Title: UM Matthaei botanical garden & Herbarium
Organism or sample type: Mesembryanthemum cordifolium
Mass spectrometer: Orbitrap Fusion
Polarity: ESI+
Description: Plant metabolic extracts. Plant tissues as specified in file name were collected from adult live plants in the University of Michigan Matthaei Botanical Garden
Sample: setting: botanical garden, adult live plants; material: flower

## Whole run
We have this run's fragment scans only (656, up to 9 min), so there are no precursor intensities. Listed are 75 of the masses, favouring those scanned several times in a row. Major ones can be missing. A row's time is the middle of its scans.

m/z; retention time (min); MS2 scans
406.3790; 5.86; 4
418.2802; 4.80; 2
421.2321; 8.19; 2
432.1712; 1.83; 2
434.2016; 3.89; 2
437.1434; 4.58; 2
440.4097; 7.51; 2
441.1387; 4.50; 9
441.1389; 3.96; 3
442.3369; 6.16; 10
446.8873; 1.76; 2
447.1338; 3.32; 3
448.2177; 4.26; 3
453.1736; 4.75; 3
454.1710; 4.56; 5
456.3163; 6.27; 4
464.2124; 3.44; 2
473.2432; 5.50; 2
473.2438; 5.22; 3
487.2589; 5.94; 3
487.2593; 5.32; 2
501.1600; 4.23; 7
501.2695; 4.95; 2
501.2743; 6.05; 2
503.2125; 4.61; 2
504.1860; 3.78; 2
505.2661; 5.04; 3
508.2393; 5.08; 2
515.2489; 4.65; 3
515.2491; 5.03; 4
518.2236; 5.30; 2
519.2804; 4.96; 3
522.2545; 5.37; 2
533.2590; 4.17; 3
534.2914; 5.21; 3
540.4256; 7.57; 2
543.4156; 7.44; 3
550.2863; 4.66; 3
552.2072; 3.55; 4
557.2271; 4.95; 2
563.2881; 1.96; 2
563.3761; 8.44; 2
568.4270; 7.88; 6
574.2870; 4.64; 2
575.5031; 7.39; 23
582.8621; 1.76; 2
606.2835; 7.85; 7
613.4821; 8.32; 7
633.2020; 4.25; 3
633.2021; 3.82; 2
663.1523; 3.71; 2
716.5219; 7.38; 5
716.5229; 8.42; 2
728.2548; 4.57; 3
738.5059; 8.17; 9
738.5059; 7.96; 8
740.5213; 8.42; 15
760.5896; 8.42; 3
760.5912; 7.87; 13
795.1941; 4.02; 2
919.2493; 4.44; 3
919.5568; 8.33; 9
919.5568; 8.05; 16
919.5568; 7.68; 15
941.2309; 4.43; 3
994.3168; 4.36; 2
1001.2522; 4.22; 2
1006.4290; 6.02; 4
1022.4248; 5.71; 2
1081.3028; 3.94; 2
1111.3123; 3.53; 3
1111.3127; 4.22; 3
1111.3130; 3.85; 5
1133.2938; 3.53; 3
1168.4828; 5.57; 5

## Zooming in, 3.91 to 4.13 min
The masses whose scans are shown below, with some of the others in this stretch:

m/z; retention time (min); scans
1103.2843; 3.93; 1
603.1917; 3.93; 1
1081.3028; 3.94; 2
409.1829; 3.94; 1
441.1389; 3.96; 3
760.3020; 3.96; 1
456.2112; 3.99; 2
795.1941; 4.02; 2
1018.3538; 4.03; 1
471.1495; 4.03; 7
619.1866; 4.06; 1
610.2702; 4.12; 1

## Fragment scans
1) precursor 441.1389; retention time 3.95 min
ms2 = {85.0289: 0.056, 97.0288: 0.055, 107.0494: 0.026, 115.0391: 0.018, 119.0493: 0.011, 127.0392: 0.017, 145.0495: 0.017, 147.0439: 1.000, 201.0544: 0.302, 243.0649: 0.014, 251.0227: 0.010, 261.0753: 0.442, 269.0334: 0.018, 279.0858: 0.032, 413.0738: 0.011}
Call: Best ion formula, uncertain: C20H25O11+. Estimated probability 0.83.
Peaks: m/z 261.0753 C14H13O5+ (loss of C6H12O6); m/z 201.0544 C12H9O3+; m/z 147.0439 C9H7O2+; m/z 97.0288 C5H5O2+; m/z 85.0289 C4H5O2+

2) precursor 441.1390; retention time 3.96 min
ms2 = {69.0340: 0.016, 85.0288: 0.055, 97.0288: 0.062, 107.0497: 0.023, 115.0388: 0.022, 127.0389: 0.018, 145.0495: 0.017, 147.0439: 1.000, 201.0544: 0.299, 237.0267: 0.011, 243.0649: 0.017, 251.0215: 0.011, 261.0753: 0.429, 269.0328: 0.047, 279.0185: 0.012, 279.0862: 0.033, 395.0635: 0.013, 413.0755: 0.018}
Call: Best ion formula, uncertain: C20H25O11+. Estimated probability 0.83.
Peaks: m/z 261.0753 C14H13O5+ (loss of C6H12O6); m/z 201.0544 C12H9O3+; m/z 147.0439 C9H7O2+; m/z 97.0288 C5H5O2+; m/z 85.0288 C4H5O2+

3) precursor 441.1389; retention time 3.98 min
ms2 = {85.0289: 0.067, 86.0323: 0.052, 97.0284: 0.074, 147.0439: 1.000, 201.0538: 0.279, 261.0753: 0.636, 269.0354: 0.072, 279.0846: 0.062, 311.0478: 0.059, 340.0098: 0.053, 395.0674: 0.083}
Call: Best ion formula, uncertain: C20H25O11+. Estimated probability 0.83.
Peaks: m/z 261.0753 C14H13O5+ (loss of C6H12O6); m/z 201.0538 C12H9O3+; m/z 147.0439 C9H7O2+; m/z 97.0284 C5H5O2+; m/z 85.0289 C4H5O2+

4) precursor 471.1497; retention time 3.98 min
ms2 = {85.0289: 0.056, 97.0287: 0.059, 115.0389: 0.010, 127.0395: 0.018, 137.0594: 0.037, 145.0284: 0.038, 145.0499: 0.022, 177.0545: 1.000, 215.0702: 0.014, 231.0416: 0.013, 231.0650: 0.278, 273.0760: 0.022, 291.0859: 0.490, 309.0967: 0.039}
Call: The ion is C21H27O12+. Estimated probability 0.93.
Peaks: m/z 291.0859 C15H15O6+ (loss of C6H12O6); m/z 231.0650 C13H11O4+; m/z 177.0545 C10H9O3+; m/z 97.0287 C5H5O2+; m/z 85.0289 C4H5O2+

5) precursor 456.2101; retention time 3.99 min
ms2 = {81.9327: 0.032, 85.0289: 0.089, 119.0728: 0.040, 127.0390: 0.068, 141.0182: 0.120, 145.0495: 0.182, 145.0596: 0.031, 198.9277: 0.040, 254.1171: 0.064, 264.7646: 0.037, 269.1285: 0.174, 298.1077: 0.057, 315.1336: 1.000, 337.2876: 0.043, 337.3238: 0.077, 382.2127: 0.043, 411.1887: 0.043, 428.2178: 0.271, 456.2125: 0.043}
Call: C24H30N3O6+; most likely C24H29N3O6 as [M+H]+. No structure assigned. Estimated probability 0.94. Likely class: Carboxylic acids and derivatives.
Ranked candidates for C24H29N3O6 [M+H]+: Renieramide, CC(C)CC1NC(=O)C(N)Cc2ccc(O)c(c2)Oc2ccc(cc2)CC(C(=O)O)NC1=O (53%); other (47%)
Peaks: m/z 456.2125 C24H30N3O6+ (precursor); m/z 428.2178 C23H30N3O5+ (loss of CO); m/z 382.2127 C22H28N3O3+ (loss of C2H2O3); m/z 315.1336 C17H19N2O4+ (loss of C7H11NO2); m/z 298.1077 C17H16NO4+ (loss of C7H14N2O2); m/z 269.1285 C16H17N2O2+ (loss of C8H13NO4); m/z 254.1171 C16H16NO2+; m/z 145.0495 C6H9O4+; m/z 141.0182 C6H5O4+; m/z 127.0390 C6H7O3+; m/z 85.0289 C4H5O2+

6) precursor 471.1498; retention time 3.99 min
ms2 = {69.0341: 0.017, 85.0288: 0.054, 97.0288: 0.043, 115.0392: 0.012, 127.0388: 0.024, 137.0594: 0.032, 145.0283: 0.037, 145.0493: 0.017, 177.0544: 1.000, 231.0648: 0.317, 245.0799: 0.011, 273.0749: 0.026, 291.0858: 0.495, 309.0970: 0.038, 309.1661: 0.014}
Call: The ion is C21H27O12+. Estimated probability 0.93.
Peaks: m/z 291.0858 C15H15O6+ (loss of C6H12O6); m/z 231.0648 C13H11O4+; m/z 177.0544 C10H9O3+; m/z 97.0288 C5H5O2+; m/z 85.0288 C4H5O2+

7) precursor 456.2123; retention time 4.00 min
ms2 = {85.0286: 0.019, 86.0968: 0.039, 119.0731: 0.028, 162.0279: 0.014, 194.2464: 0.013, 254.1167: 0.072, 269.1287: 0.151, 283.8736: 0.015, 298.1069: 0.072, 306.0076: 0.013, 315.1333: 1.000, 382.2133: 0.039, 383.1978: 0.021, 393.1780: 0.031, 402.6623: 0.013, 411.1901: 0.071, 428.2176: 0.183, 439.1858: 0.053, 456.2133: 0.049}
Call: [M+H]+ of C24H29N3O6; a weak lead is Renieramide, CC(C)CC1NC(=O)C(N)Cc2ccc(O)c(c2)Oc2ccc(cc2)CC(C(=O)O)NC1=O or something close to it. Estimated probability 0.53. Likely class: Carboxylic acids and derivatives.
Peaks: m/z 456.2133 C24H30N3O6+ (precursor); m/z 439.1858 C24H27N2O6+ (loss of NH3); m/z 428.2176 C23H30N3O5+ (loss of CO); m/z 411.1901 C23H27N2O5+ (loss of CH3NO); m/z 315.1333 C17H19N2O4+ (loss of C7H11NO2); m/z 298.1069 C17H16NO4+ (loss of C7H14N2O2); m/z 269.1287 C16H17N2O2+ (loss of C8H13NO4); m/z 254.1167 C16H16NO2+

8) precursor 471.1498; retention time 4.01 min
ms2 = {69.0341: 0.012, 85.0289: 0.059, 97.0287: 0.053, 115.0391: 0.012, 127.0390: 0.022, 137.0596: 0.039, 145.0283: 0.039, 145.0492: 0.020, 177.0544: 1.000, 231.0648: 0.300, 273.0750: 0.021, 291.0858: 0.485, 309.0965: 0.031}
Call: The ion is C21H27O12+. Estimated probability 0.93.
Peaks: m/z 291.0858 C15H15O6+ (loss of C6H12O6); m/z 231.0648 C13H11O4+; m/z 177.0544 C10H9O3+; m/z 97.0287 C5H5O2+; m/z 85.0289 C4H5O2+

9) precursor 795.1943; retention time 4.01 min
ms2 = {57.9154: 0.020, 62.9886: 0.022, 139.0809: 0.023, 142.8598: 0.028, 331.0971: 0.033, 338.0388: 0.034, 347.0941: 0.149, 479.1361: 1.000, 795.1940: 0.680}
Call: C33H40NaO21+; most likely C33H40O21 as [M+Na]+. No structure assigned. Estimated probability 0.74. Likely class: Flavonoids.
Ranked candidates for C33H40O21 [M+Na]+: COc1cc(-c2oc3cc(O)cc(O)c3c(=O)c2OC2OC(CO)C(O)C(OC3OC(CO)C(O)C(O)C3OC3OCC(O)C(O)C3O)C2O)ccc1O (13%); COc1cc(-c2oc3cc(O)cc(O)c3c(=O)c2OC2OC(CO)C(O)C(OC3OC(CO)C(O)C(O)C3O)C2OC2OCC(O)C(O)C2O)ccc1O (6%); COc1cc(O)c2c(=O)c(OC3OC(COC4OC(CO)C(O)C(O)C4O)C(O)C(OC4OCC(O)C(O)C4O)C3O)c(-c3ccc(O)c(O)c3)oc2c1 (6%); other (75%)
Peaks: m/z 795.1940 C33H40NaO21+ (precursor); m/z 347.0941 C12H20NaO10+

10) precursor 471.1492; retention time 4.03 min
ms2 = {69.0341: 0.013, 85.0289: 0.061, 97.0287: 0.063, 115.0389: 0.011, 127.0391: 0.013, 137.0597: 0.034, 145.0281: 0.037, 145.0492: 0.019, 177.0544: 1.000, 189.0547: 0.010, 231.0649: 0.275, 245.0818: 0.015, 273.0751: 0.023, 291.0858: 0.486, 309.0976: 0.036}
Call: The ion is C21H27O12+. Estimated probability 0.93.
Peaks: m/z 291.0858 C15H15O6+ (loss of C6H12O6); m/z 231.0649 C13H11O4+; m/z 177.0544 C10H9O3+; m/z 97.0287 C5H5O2+; m/z 85.0289 C4H5O2+

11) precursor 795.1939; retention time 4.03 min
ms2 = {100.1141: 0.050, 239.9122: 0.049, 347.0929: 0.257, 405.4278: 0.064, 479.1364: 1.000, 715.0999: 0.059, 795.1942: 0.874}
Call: C33H40NaO21+; most likely C33H40O21 as [M+Na]+. No structure assigned. Estimated probability 0.74. Likely class: Flavonoids.
Ranked candidates for C33H40O21 [M+Na]+: COc1cc(-c2oc3cc(O)cc(O)c3c(=O)c2OC2OC(CO)C(O)C(OC3OC(CO)C(O)C(O)C3O)C2OC2OCC(O)C(O)C2O)ccc1O (4%); COc1cc(O)c2c(=O)c(OC3OC(COC4OC(CO)C(O)C(O)C4O)C(O)C(OC4OCC(O)C(O)C4O)C3O)c(-c3ccc(O)c(O)c3)oc2c1 (3%); COc1cc(-c2oc3cc(O)cc(O)c3c(=O)c2OC2OCC(OC3OC(COC4OC(CO)C(O)C(O)C4O)C(O)C(O)C3O)C(O)C2O)ccc1O (in silico) (3%); other (90%)
Peaks: m/z 795.1942 C33H40NaO21+ (precursor); m/z 347.0929 C21H15O5+

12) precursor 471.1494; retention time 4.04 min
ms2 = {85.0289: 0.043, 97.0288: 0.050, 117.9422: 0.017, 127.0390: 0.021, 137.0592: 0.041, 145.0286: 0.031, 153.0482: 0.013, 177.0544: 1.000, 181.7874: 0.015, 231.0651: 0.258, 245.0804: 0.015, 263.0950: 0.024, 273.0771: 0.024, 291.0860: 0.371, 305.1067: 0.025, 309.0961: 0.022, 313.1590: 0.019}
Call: The ion is C21H27O12+. Estimated probability 0.93.
Peaks: m/z 291.0860 C15H15O6+ (loss of C6H12O6); m/z 231.0651 C13H11O4+; m/z 177.0544 C10H9O3+; m/z 137.0592 C8H9O2+; m/z 97.0288 C5H5O2+; m/z 85.0289 C4H5O2+

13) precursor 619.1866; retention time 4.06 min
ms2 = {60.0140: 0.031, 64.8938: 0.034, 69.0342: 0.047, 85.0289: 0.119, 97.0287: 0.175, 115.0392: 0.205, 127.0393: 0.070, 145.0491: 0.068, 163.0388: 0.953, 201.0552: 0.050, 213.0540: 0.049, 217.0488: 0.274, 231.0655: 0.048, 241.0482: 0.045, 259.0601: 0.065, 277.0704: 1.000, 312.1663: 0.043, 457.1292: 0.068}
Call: Best ion formula, uncertain: C26H35O17+. Estimated probability 0.83.
Peaks: m/z 277.0704 C14H13O6+; m/z 259.0601 C14H11O5+; m/z 231.0655 C13H11O4+; m/z 217.0488 C12H9O4+; m/z 213.0540 C13H9O3+; m/z 201.0552 C12H9O3+; m/z 163.0388 C9H7O3+; m/z 145.0491 C6H9O4+; m/z 127.0393 C6H7O3+; m/z 115.0392 C5H7O3+; m/z 97.0287 C5H5O2+; m/z 85.0289 C4H5O2+; m/z 69.0342 C4H5O+

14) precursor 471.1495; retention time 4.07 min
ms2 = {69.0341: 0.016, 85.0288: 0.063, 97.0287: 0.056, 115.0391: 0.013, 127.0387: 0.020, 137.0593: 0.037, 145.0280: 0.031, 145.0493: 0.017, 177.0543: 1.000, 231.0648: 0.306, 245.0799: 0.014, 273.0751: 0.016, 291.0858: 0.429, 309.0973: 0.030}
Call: The ion is C21H27O12+. Estimated probability 0.93.
Peaks: m/z 291.0858 C15H15O6+ (loss of C6H12O6); m/z 231.0648 C13H11O4+; m/z 177.0543 C10H9O3+; m/z 97.0287 C5H5O2+; m/z 85.0288 C4H5O2+

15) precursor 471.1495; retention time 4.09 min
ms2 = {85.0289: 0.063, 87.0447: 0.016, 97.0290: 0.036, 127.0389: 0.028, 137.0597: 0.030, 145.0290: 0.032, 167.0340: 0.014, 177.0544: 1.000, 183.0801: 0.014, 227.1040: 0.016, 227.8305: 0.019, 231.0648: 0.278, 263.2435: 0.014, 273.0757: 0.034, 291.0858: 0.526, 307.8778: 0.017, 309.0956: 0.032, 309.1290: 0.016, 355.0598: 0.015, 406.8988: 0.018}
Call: The ion is C21H27O12+. Estimated probability 0.93.
Peaks: m/z 291.0858 C15H15O6+ (loss of C6H12O6); m/z 231.0648 C13H11O4+; m/z 177.0544 C10H9O3+; m/z 85.0289 C4H5O2+

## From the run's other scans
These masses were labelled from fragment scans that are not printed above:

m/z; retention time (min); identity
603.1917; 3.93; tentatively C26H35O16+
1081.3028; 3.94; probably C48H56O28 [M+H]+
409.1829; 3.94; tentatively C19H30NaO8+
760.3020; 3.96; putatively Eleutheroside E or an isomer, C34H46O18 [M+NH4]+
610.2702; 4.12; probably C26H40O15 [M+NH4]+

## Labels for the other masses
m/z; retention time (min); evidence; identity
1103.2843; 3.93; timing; probably [M+Na]+ of the molecule that gives 1081.3028 (C48H56O28)
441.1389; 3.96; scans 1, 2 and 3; tentatively C20H25O11+
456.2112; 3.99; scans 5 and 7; tentatively Renieramide or an isomer, C24H29N3O6 [M+H]+
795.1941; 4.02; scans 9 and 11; probably C33H40O21 [M+Na]+
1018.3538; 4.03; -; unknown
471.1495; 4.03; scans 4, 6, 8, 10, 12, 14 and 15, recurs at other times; C21H27O12+ (perhaps background, or a peak's tail)
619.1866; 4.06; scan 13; tentatively C26H35O17+

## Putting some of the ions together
- At 3.94 min, 2 masses probably come from one molecule, C48H56O28: 1081.3028 [M+H]+ and 1103.2843 [M+Na]+.